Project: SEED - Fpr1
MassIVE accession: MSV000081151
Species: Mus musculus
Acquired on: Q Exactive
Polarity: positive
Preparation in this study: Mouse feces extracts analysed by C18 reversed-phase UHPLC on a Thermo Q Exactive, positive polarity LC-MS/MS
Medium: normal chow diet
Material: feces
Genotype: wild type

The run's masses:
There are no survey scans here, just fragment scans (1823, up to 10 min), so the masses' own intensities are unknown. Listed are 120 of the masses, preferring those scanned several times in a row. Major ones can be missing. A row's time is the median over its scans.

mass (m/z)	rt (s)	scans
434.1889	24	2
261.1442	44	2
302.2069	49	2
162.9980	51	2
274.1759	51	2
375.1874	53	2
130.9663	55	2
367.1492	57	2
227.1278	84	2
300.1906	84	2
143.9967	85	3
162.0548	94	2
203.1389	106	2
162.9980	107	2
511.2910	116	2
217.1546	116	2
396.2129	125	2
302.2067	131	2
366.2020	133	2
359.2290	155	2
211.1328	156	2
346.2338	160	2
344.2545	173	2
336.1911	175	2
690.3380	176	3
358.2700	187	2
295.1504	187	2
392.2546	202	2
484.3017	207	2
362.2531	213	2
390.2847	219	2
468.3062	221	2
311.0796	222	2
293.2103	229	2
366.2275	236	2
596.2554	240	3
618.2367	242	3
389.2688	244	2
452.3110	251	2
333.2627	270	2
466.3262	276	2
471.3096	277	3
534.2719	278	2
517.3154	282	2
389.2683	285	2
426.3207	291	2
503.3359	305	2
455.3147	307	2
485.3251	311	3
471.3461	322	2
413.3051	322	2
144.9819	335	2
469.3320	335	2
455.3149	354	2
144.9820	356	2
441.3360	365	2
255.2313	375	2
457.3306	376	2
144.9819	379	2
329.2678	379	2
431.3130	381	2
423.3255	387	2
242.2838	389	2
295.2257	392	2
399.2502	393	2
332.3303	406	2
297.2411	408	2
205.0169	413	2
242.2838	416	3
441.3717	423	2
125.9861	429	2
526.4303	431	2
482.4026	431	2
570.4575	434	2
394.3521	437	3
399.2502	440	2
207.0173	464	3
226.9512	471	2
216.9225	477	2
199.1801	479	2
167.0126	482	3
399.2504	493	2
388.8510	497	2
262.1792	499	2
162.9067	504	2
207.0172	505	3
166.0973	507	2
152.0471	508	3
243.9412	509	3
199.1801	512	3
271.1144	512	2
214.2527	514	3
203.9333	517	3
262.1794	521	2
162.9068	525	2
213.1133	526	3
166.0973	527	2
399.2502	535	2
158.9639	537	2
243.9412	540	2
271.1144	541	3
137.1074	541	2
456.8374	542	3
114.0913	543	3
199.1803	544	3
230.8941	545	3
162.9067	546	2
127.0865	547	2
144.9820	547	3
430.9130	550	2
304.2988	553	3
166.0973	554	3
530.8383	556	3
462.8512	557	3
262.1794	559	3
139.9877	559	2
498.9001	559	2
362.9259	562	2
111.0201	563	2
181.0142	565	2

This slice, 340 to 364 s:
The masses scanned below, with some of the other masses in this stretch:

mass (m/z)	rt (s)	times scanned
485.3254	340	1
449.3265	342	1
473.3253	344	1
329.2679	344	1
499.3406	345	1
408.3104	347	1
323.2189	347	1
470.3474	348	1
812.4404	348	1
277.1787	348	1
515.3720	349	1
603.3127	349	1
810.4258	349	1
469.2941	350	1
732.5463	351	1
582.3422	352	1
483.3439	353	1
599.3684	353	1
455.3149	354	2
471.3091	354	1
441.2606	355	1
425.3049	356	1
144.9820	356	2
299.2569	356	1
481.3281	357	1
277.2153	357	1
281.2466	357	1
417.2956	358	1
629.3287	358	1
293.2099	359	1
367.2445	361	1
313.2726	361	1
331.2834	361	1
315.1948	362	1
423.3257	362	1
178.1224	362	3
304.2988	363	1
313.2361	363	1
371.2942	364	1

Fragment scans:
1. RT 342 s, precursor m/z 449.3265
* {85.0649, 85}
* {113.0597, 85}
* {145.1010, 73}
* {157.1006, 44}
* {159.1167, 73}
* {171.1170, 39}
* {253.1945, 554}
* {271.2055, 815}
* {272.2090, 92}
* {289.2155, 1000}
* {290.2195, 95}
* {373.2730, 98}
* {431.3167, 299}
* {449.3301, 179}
Ion C27H45O5+, likely [M+H]+ of C27H44O5; structure open. Likely class: Steroids and steroid derivatives.
Peak assignments: 449.3301: C27H45O5+ (precursor); 431.3167: C27H43O4+; 373.2730: C24H37O3+; 289.2155: C19H29O2+; 271.2055: C19H27O+; 159.1167: C12H15+; 157.1006: C12H13+; 145.1010: C11H13+; 113.0597: C6H9O2+; 85.0649: C5H9O+

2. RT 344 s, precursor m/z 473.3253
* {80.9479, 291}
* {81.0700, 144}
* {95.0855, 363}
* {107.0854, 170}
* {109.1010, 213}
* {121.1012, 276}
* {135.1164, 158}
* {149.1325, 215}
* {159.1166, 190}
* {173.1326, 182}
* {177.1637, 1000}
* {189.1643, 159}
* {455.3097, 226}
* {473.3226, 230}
Ion C29H45O5+, likely [M+H]+ of C29H44O5; structure open.
Peak assignments: 473.3226: C29H45O5+ (precursor); 189.1643: C14H21+; 177.1637: C13H21+; 173.1326: C13H17+; 159.1166: C12H15+; 149.1325: C11H17+; 135.1164: C10H15+; 121.1012: C9H13+; 109.1010: C8H13+; 107.0854: C8H11+; 95.0855: C7H11+; 81.0700: C6H9+

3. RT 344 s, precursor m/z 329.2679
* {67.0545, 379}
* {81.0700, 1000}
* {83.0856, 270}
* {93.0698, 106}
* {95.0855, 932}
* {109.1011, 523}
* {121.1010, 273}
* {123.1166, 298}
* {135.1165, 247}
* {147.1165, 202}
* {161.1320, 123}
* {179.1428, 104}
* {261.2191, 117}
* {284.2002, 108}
Ion C19H37O4+, likely [M+H]+ of C19H36O4; structure open.
Peak assignments: 179.1428: C12H19O+; 161.1320: C12H17+; 147.1165: C11H15+; 135.1165: C10H15+; 123.1166: C9H15+; 121.1010: C9H13+; 109.1011: C8H13+; 95.0855: C7H11+; 93.0698: C7H9+; 83.0856: C6H11+; 81.0700: C6H9+; 67.0545: C5H7+

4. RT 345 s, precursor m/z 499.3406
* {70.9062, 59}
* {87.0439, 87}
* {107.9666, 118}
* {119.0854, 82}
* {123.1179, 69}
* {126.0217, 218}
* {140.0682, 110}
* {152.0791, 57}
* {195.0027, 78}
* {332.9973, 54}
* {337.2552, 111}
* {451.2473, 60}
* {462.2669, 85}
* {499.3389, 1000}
Small ions: 119.0854 C9H11+, 87.0439 C4H7O2+.

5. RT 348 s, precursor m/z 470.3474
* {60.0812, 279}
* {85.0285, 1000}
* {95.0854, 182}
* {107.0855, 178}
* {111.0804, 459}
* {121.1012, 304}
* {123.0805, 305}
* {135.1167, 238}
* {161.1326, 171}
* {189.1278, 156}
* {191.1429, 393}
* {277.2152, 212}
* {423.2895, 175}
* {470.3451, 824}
acylcarnitine; CAR 19:2;O2; C26H47NO6; [M+H]+.
Peak assignments: 470.3451: C26H48NO6+ (precursor); 277.2152: C18H29O2+; 191.1429: C13H19O+; 189.1278: C13H17O+; 161.1326: C12H17+; 135.1167: C10H15+; 123.0805: C8H11O+; 121.1012: C9H13+; 111.0804: C7H11O+; 107.0855: C8H11+; 95.0854: C7H11+; 85.0285: C4H5O2+; 60.0812: C3H10N+

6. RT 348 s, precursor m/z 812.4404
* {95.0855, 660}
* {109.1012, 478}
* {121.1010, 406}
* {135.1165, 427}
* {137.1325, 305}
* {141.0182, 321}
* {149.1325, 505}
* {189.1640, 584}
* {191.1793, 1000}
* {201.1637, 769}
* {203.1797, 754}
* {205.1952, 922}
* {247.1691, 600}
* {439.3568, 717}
Ion C41H66NO15+, likely [M+NH4]+ of C41H62O15; structure open. Likely class: Prenol lipids.
Chance of each structure for C41H62O15 [M+NH4]+: Betavulgaroside IV, CC1(C)CCC2(C(=O)O)CCC3(C)C(=CCC4C5(C)CCC(OC6OC(C(=O)O)C(O)C(OC(OCC(=O)O)C(O)C(=O)O)C6O)C(C)(C)C5CCC43C)C2C1: 43%; CC1C(OC2OC(C(=O)O)C(O)C(O)C2OC2OC(C(=O)O)C(O)C(O)C2O)CCC2(C)C1CCC1(C)C2CC=C2C3CC(C)(C(=O)O)CCC3(C)CCC21C: 7%; something else: 50%
Peak assignments: 439.3568: C30H47O2+; 247.1691: C16H23O2+; 205.1952: C15H25+; 203.1797: C15H23+; 201.1637: C15H21+; 191.1793: C14H23+; 189.1640: C14H21+; 149.1325: C11H17+; 141.0182: C6H5O4+; 137.1325: C10H17+; 135.1165: C10H15+; 121.1010: C9H13+; 109.1012: C8H13+; 95.0855: C7H11+

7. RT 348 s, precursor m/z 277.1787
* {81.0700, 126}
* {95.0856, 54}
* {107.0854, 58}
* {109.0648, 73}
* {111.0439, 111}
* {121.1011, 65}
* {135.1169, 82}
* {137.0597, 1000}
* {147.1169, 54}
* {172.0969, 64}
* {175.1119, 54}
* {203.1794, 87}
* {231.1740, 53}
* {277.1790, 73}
Composition C17H25O3+; not identified further.
Peak assignments: 277.1790: C17H25O3+ (precursor); 231.1740: C16H23O+; 203.1794: C15H23+; 175.1119: C12H15O+; 147.1169: C11H15+; 137.0597: C8H9O2+; 135.1169: C10H15+; 121.1011: C9H13+; 111.0439: C6H7O2+; 109.0648: C7H9O+; 107.0854: C8H11+; 95.0856: C7H11+; 81.0700: C6H9+

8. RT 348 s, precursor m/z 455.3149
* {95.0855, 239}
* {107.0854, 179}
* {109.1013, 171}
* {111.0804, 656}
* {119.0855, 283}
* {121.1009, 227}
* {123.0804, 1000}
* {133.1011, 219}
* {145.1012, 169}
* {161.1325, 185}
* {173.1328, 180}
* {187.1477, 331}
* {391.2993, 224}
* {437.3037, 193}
Ion C29H43O4+, likely [M+H]+ of C29H42O4; structure open.
Peak assignments: 437.3037: C29H41O3+; 391.2993: C28H39O+; 187.1477: C14H19+; 173.1328: C13H17+; 161.1325: C12H17+; 145.1012: C11H13+; 133.1011: C10H13+; 123.0804: C8H11O+; 121.1009: C9H13+; 119.0855: C9H11+; 111.0804: C7H11O+; 109.1013: C8H13+; 107.0854: C8H11+; 95.0855: C7H11+

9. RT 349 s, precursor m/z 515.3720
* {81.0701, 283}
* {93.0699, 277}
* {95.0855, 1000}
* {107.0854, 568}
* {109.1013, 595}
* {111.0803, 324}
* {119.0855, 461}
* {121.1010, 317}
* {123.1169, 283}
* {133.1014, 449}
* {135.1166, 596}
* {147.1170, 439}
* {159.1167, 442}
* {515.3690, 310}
Composition C32H51O5+; not identified further. Likely class: Prenol lipids.
Peak assignments: 515.3690: C32H51O5+ (precursor); 159.1167: C12H15+; 147.1170: C11H15+; 135.1166: C10H15+; 133.1014: C10H13+; 123.1169: C9H15+; 121.1010: C9H13+; 119.0855: C9H11+; 111.0803: C7H11O+; 109.1013: C8H13+; 107.0854: C8H11+; 95.0855: C7H11+; 93.0699: C7H9+; 81.0701: C6H9+

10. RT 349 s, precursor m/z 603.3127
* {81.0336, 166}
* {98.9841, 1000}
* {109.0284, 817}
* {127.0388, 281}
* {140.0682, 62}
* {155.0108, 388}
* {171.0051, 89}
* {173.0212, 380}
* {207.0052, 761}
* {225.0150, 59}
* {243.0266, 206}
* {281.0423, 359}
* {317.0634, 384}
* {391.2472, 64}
Tentative composition C26H52O13P+.
Peak assignments: 391.2472: C23H35O5+; 317.0634: C9H18O10P+; 281.0423: C9H14O8P+; 243.0266: C6H12O8P+; 225.0150: C6H10O7P+; 207.0052: C6H8O6P+; 173.0212: C3H10O6P+; 171.0051: C3H8O6P+; 155.0108: C3H8O5P+; 127.0388: C6H7O3+; 109.0284: C6H5O2+; 98.9841: H4O4P+; 81.0336: C5H5O+

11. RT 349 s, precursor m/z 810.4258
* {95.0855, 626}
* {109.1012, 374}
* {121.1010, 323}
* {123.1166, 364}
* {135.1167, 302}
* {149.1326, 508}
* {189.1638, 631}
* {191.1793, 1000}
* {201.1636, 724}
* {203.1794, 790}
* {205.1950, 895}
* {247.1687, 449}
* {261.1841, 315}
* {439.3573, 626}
Ion C41H64NO15+, likely [M+NH4]+ of C41H60O15; structure open.
Chance of each structure for C41H60O15 [M+NH4]+: Betavulgaroside II, CC1(C)CCC2(C(=O)O)CCC3(C)C(=CCC4C5(C)CCC(OC6OC(C(=O)O)C7OC(O)(C(=O)O)C(OCC(=O)O)OC7C6O)C(C)(C)C5CCC43C)C2C1: 19%; CC1(C)CCC2(C(=O)OC3OC(C(=O)O)C(O)C(O)C3O)CCC3(C)C(=CCC4C5(C)CCC(OC6OC(C(=O)O)C(=O)OC6O)C(C)(C)C5CCC43C)C2C1 (in silico): 4%; something else: 77%
Peak assignments: 439.3573: C30H47O2+; 261.1841: C17H25O2+; 247.1687: C16H23O2+; 205.1950: C15H25+; 203.1794: C15H23+; 201.1636: C15H21+; 191.1793: C14H23+; 189.1638: C14H21+; 149.1326: C11H17+; 135.1167: C10H15+; 123.1166: C9H15+; 121.1010: C9H13+; 109.1012: C8H13+; 95.0855: C7H11+

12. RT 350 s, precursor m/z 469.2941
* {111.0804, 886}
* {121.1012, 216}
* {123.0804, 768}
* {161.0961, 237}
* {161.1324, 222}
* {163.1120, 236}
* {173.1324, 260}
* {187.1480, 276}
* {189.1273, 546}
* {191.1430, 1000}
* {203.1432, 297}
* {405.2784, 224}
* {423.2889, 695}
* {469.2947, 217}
Composition C29H41O5+; not identified further.
Peak assignments: 469.2947: C29H41O5+ (precursor); 423.2889: C28H39O3+; 405.2784: C28H37O2+; 203.1432: C14H19O+; 191.1430: C13H19O+; 189.1273: C13H17O+; 187.1480: C14H19+; 173.1324: C13H17+; 163.1120: C11H15O+; 161.1324: C12H17+; 161.0961: C11H13O+; 123.0804: C8H11O+; 121.1012: C9H13+; 111.0804: C7H11O+

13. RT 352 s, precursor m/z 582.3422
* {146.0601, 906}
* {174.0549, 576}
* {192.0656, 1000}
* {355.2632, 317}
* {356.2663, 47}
Ion C34H48NO7+, likely [M+H]+ of C34H47NO7; structure open. Likely class: Steroids and steroid derivatives.
Chance of each structure for C34H47NO7 [M+H]+: CC(CCC(=O)O)C1CCC2C3C(O)CC4CC(OC(=O)CC5C(=O)Nc6ccccc65)CCC4(C)C3CC(O)C12C (in silico): 17%; something else: 83%
Peak assignments: 355.2632: C24H35O2+; 192.0656: C10H10NO3+; 174.0549: C10H8NO2+; 146.0601: C9H8NO+

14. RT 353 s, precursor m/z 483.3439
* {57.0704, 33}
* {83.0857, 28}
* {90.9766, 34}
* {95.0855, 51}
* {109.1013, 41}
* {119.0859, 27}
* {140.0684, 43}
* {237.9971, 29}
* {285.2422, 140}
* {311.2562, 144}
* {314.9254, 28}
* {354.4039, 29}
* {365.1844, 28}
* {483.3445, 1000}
Composition C29H48NaO4+; not identified further. This ion alone may not settle the call.
Peak assignments: 483.3445: C29H48NaO4+ (precursor); 311.2562: C17H36NaO3+; 285.2422: C17H33O3+; 119.0859: C9H11+; 109.1013: C8H13+; 95.0855: C7H11+; 83.0857: C6H11+; 57.0704: C4H9+

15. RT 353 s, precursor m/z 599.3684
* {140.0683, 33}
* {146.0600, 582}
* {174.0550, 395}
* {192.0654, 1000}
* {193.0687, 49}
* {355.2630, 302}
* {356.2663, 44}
Appears at about the same time as scan 13, and together they fit one molecule, C34H47NO7, as [M+H]+ there and [M+NH4]+ here. That would make the ion C34H51N2O7+.
Chance of each structure for C34H47NO7 [M+NH4]+: CC(CCC(=O)O)C1CCC2C3C(O)CC4CC(OC(=O)CC5C(=O)Nc6ccccc65)CCC4(C)C3CC(O)C12C (in silico): 15%; something else: 85%
Peak assignments: 355.2630: C24H35O2+; 192.0654: C10H10NO3+; 174.0550: C10H8NO2+; 146.0600: C9H8NO+

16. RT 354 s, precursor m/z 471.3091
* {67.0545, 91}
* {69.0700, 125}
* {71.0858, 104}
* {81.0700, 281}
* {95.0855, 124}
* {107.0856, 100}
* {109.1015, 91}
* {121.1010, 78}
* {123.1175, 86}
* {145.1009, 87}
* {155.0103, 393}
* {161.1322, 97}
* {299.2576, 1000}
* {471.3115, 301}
Ion C29H43O5+, likely [M+H]+ of C29H42O5; structure open. This scan alone may not settle the call.
Peak assignments: 471.3115: C29H43O5+ (precursor); 299.2576: C18H35O3+; 161.1322: C12H17+; 145.1009: C11H13+; 123.1175: C9H15+; 121.1010: C9H13+; 109.1015: C8H13+; 107.0856: C8H11+; 95.0855: C7H11+; 81.0700: C6H9+; 71.0858: C5H11+; 69.0700: C5H9+; 67.0545: C5H7+

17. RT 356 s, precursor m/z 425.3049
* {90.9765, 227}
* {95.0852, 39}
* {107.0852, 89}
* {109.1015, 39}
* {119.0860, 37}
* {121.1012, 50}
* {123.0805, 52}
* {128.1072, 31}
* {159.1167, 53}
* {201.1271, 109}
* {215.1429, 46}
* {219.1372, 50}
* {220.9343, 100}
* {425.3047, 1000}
Tentative composition C28H41O3+. This ion alone may not settle the call.
Peak assignments: 425.3047: C28H41O3+ (precursor); 219.1372: C14H19O2+; 215.1429: C15H19O+; 201.1271: C14H17O+; 159.1167: C12H15+; 123.0805: C8H11O+; 121.1012: C9H13+; 119.0860: C9H11+; 109.1015: C8H13+; 107.0852: C8H11+; 95.0852: C7H11+

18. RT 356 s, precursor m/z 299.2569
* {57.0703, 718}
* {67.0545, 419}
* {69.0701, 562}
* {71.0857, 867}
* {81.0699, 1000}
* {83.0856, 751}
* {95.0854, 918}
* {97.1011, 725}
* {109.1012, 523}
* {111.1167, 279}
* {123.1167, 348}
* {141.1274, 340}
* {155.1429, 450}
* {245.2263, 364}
Composition C18H35O3+; not identified further.
Peak assignments: 245.2263: C18H29+; 155.1429: C10H19O+; 141.1274: C9H17O+; 123.1167: C9H15+; 111.1167: C8H15+; 109.1012: C8H13+; 97.1011: C7H13+; 95.0854: C7H11+; 83.0856: C6H11+; 81.0699: C6H9+; 71.0857: C5H11+; 69.0701: C5H9+; 67.0545: C5H7+; 57.0703: C4H9+

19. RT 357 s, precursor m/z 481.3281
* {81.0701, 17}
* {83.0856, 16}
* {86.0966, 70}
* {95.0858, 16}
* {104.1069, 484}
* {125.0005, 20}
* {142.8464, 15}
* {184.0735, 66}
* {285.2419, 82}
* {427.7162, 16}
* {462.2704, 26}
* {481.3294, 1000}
Tentative formulas, best first: C26H45N2O6+ 0.10. Small ions: 104.1069 C5H14NO+, 86.0966 C5H12N+.

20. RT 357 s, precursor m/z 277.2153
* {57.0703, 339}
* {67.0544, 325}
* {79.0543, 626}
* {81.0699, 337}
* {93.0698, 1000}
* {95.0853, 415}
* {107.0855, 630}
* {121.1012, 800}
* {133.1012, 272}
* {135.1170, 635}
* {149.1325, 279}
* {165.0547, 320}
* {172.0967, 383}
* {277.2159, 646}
Composition C18H29O2+; not identified further. Likely class: Fatty Acyls.
Peak assignments: 277.2159: C18H29O2+ (precursor); 149.1325: C11H17+; 135.1170: C10H15+; 133.1012: C10H13+; 121.1012: C9H13+; 107.0855: C8H11+; 95.0853: C7H11+; 93.0698: C7H9+; 81.0699: C6H9+; 79.0543: C6H7+; 67.0544: C5H7+; 57.0703: C4H9+

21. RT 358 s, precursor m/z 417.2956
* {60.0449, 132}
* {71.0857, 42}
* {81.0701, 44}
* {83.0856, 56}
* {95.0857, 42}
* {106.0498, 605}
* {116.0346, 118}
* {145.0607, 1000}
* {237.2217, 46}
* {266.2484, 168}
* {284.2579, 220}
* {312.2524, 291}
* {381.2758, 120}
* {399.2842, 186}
Ion C21H41N2O6+, likely [M+H]+ of C21H40N2O6; structure open. Likely class: Carboxylic acids and derivatives.
Chance of each structure for C21H40N2O6 [M+H]+: CCCCCCCCCCCCCC(O)CC(=O)NCC(=O)NC(CO)C(=O)O (in silico): 15%; CC(C)CCCCCCCCCCC(O)CC(=O)NCC(=O)NC(CO)C(=O)O (in silico): 6%; something else: 79%
Peak assignments: 399.2842: C21H39N2O5+; 381.2758: C21H37N2O4+; 312.2524: C18H34NO3+; 284.2579: C17H34NO2+; 266.2484: C17H32NO+; 237.2217: C16H29O+; 145.0607: C5H9N2O3+; 116.0346: C4H6NO3+; 106.0498: C3H8NO3+; 95.0857: C7H11+; 83.0856: C6H11+; 81.0701: C6H9+; 71.0857: C5H11+; 60.0449: C2H6NO+

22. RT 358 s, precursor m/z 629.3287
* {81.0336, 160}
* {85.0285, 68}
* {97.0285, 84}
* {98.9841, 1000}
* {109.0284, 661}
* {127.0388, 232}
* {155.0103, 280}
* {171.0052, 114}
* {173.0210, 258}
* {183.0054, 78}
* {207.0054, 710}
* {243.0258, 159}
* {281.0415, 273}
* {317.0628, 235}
Tentative formulas, best first: C28H54O13P+ 0.46; C33H50NaO10+ 0.21. Small ions: 109.0284 C6H5O2+, 97.0285 C5H5O2+, 85.0285 C4H5O2+, 81.0336 C5H5O+.

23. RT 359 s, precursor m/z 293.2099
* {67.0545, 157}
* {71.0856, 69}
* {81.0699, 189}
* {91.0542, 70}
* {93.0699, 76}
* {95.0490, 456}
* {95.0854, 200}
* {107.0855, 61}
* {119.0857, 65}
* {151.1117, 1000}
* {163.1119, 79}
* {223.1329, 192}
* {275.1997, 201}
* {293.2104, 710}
Composition C18H29O3+; not identified further.
Peak assignments: 293.2104: C18H29O3+ (precursor); 275.1997: C18H27O2+; 223.1329: C13H19O3+; 163.1119: C11H15O+; 151.1117: C10H15O+; 119.0857: C9H11+; 107.0855: C8H11+; 95.0854: C7H11+; 95.0490: C6H7O+; 93.0699: C7H9+; 91.0542: C7H7+; 81.0699: C6H9+; 71.0856: C5H11+; 67.0545: C5H7+

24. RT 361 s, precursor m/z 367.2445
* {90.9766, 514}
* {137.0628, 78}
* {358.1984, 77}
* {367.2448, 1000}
Tentative composition C19H36NaO5+. This scan alone may not settle the call.

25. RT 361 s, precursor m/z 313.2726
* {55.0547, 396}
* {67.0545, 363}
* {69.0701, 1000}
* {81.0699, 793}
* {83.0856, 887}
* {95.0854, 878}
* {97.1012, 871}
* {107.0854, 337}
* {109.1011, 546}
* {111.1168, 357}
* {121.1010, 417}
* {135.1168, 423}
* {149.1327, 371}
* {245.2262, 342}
Ion C19H37O3+, likely [M+H]+ of C19H36O3; structure open. Likely class: Fatty Acyls.
Peak assignments: 245.2262: C18H29+; 149.1327: C11H17+; 135.1168: C10H15+; 121.1010: C9H13+; 111.1168: C8H15+; 109.1011: C8H13+; 107.0854: C8H11+; 97.1012: C7H13+; 95.0854: C7H11+; 83.0856: C6H11+; 81.0699: C6H9+; 69.0701: C5H9+; 67.0545: C5H7+; 55.0547: C4H7+

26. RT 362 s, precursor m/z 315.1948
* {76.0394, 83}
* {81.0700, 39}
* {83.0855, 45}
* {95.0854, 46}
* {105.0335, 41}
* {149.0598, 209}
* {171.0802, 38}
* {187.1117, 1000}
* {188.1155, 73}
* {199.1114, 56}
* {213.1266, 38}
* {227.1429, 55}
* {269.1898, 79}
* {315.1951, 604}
[M+H]+ of C20H26O3. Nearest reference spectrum 1,4a-dimethyl-9-oxo-7-propan-2-yl-3,4,10,10a-tetrahydro-2H-phenanthrene-1-carboxylic acid, CC(C)c1ccc2c(c1)C(=O)CC1C(C)(C(=O)O)CCCC21C; the fit is partial, so an isomer is as likely.
Peak assignments: 315.1951: C20H27O3+ (precursor); 269.1898: C19H25O+; 227.1429: C16H19O+; 213.1266: C15H17O+; 199.1114: C14H15O+; 187.1117: C13H15O+; 171.0802: C12H11O+

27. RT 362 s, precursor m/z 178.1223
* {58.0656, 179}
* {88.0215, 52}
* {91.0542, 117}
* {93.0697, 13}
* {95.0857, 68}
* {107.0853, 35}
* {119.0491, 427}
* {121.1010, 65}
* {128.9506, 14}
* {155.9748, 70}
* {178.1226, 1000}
Ion C11H16NO+, likely [M]+ of C11H16NO; structure open.
Chance of each structure for C11H16NO [M]+: (2-formylphenyl)methyl-trimethylazanium, C[N+](C)(C)Cc1ccccc1C=O: 26%; trimethyl(phenacyl)azanium, C[N+](C)(C)CC(=O)c1ccccc1: 14%; (3-formylphenyl)methyl-trimethylazanium, C[N+](C)(C)Cc1cccc(C=O)c1: 12%; (4-formylphenyl)methyl-trimethylazanium, C[N+](C)(C)Cc1ccc(C=O)cc1: 10%; something else: 38%
Peak assignments: 178.1226: C11H16NO+ (precursor); 121.1010: C9H13+; 119.0491: C8H7O+; 107.0853: C8H11+; 95.0857: C7H11+; 91.0542: C7H7+; 58.0656: C3H8N+

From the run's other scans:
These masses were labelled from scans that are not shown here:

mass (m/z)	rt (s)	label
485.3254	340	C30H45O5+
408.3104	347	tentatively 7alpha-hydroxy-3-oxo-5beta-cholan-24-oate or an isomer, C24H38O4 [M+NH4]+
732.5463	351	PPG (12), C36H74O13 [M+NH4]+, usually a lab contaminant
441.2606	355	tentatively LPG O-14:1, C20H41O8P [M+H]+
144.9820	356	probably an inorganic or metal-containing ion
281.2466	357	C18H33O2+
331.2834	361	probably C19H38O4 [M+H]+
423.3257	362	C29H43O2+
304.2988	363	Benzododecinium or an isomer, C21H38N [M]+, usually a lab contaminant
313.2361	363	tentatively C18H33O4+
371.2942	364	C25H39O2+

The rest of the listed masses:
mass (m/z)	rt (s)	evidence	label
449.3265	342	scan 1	probably C27H44O5 [M+H]+
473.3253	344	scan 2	probably C29H44O5 [M+H]+
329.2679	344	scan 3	probably C19H36O4 [M+H]+
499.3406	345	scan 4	no label
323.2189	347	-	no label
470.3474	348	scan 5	CAR 19:2;O2, C26H47NO6 [M+H]+
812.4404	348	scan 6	probably C41H62O15 [M+NH4]+
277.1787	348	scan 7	C17H25O3+
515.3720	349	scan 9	C32H51O5+
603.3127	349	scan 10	tentatively C26H52O13P+
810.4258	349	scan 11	probably C41H60O15 [M+NH4]+
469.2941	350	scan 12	C29H41O5+
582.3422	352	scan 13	probably C34H47NO7 [M+H]+
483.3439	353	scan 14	probably C29H48NaO4+
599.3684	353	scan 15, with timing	probably [M+NH4]+ of the molecule that gives 582.3422 (C34H47NO7)
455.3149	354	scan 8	probably C29H42O4 [M+H]+
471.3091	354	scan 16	probably C29H42O5 [M+H]+
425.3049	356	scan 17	tentatively C28H41O3+
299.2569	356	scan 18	C18H35O3+
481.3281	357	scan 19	no label
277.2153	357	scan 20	C18H29O2+
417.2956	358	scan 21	probably C21H40N2O6 [M+H]+
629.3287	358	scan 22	no label
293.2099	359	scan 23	C18H29O3+
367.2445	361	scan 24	tentatively C19H36NaO5+
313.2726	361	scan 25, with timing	probably [M+H-H2O]+ of the molecule that gives 331.2834 (C19H38O4)
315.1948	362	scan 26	tentatively 1,4a-dimethyl-9-oxo-7-propan-2-yl-3,4,10,10a-tetrahydro-2H-phenanthrene-1-carboxylic acid or an isomer, C20H26O3 [M+H]+
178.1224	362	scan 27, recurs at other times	probably C11H16NO [M]+ (perhaps background, or a peak's tail)

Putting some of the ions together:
- At 352 s, 2 masses probably come from one molecule, C34H47NO7: 582.3422 [M+H]+ and 599.3684 [M+NH4]+.
- At 361 s, 2 masses probably come from one molecule, C19H38O4: 331.2834 [M+H]+ and 313.2726 [M+H-H2O]+.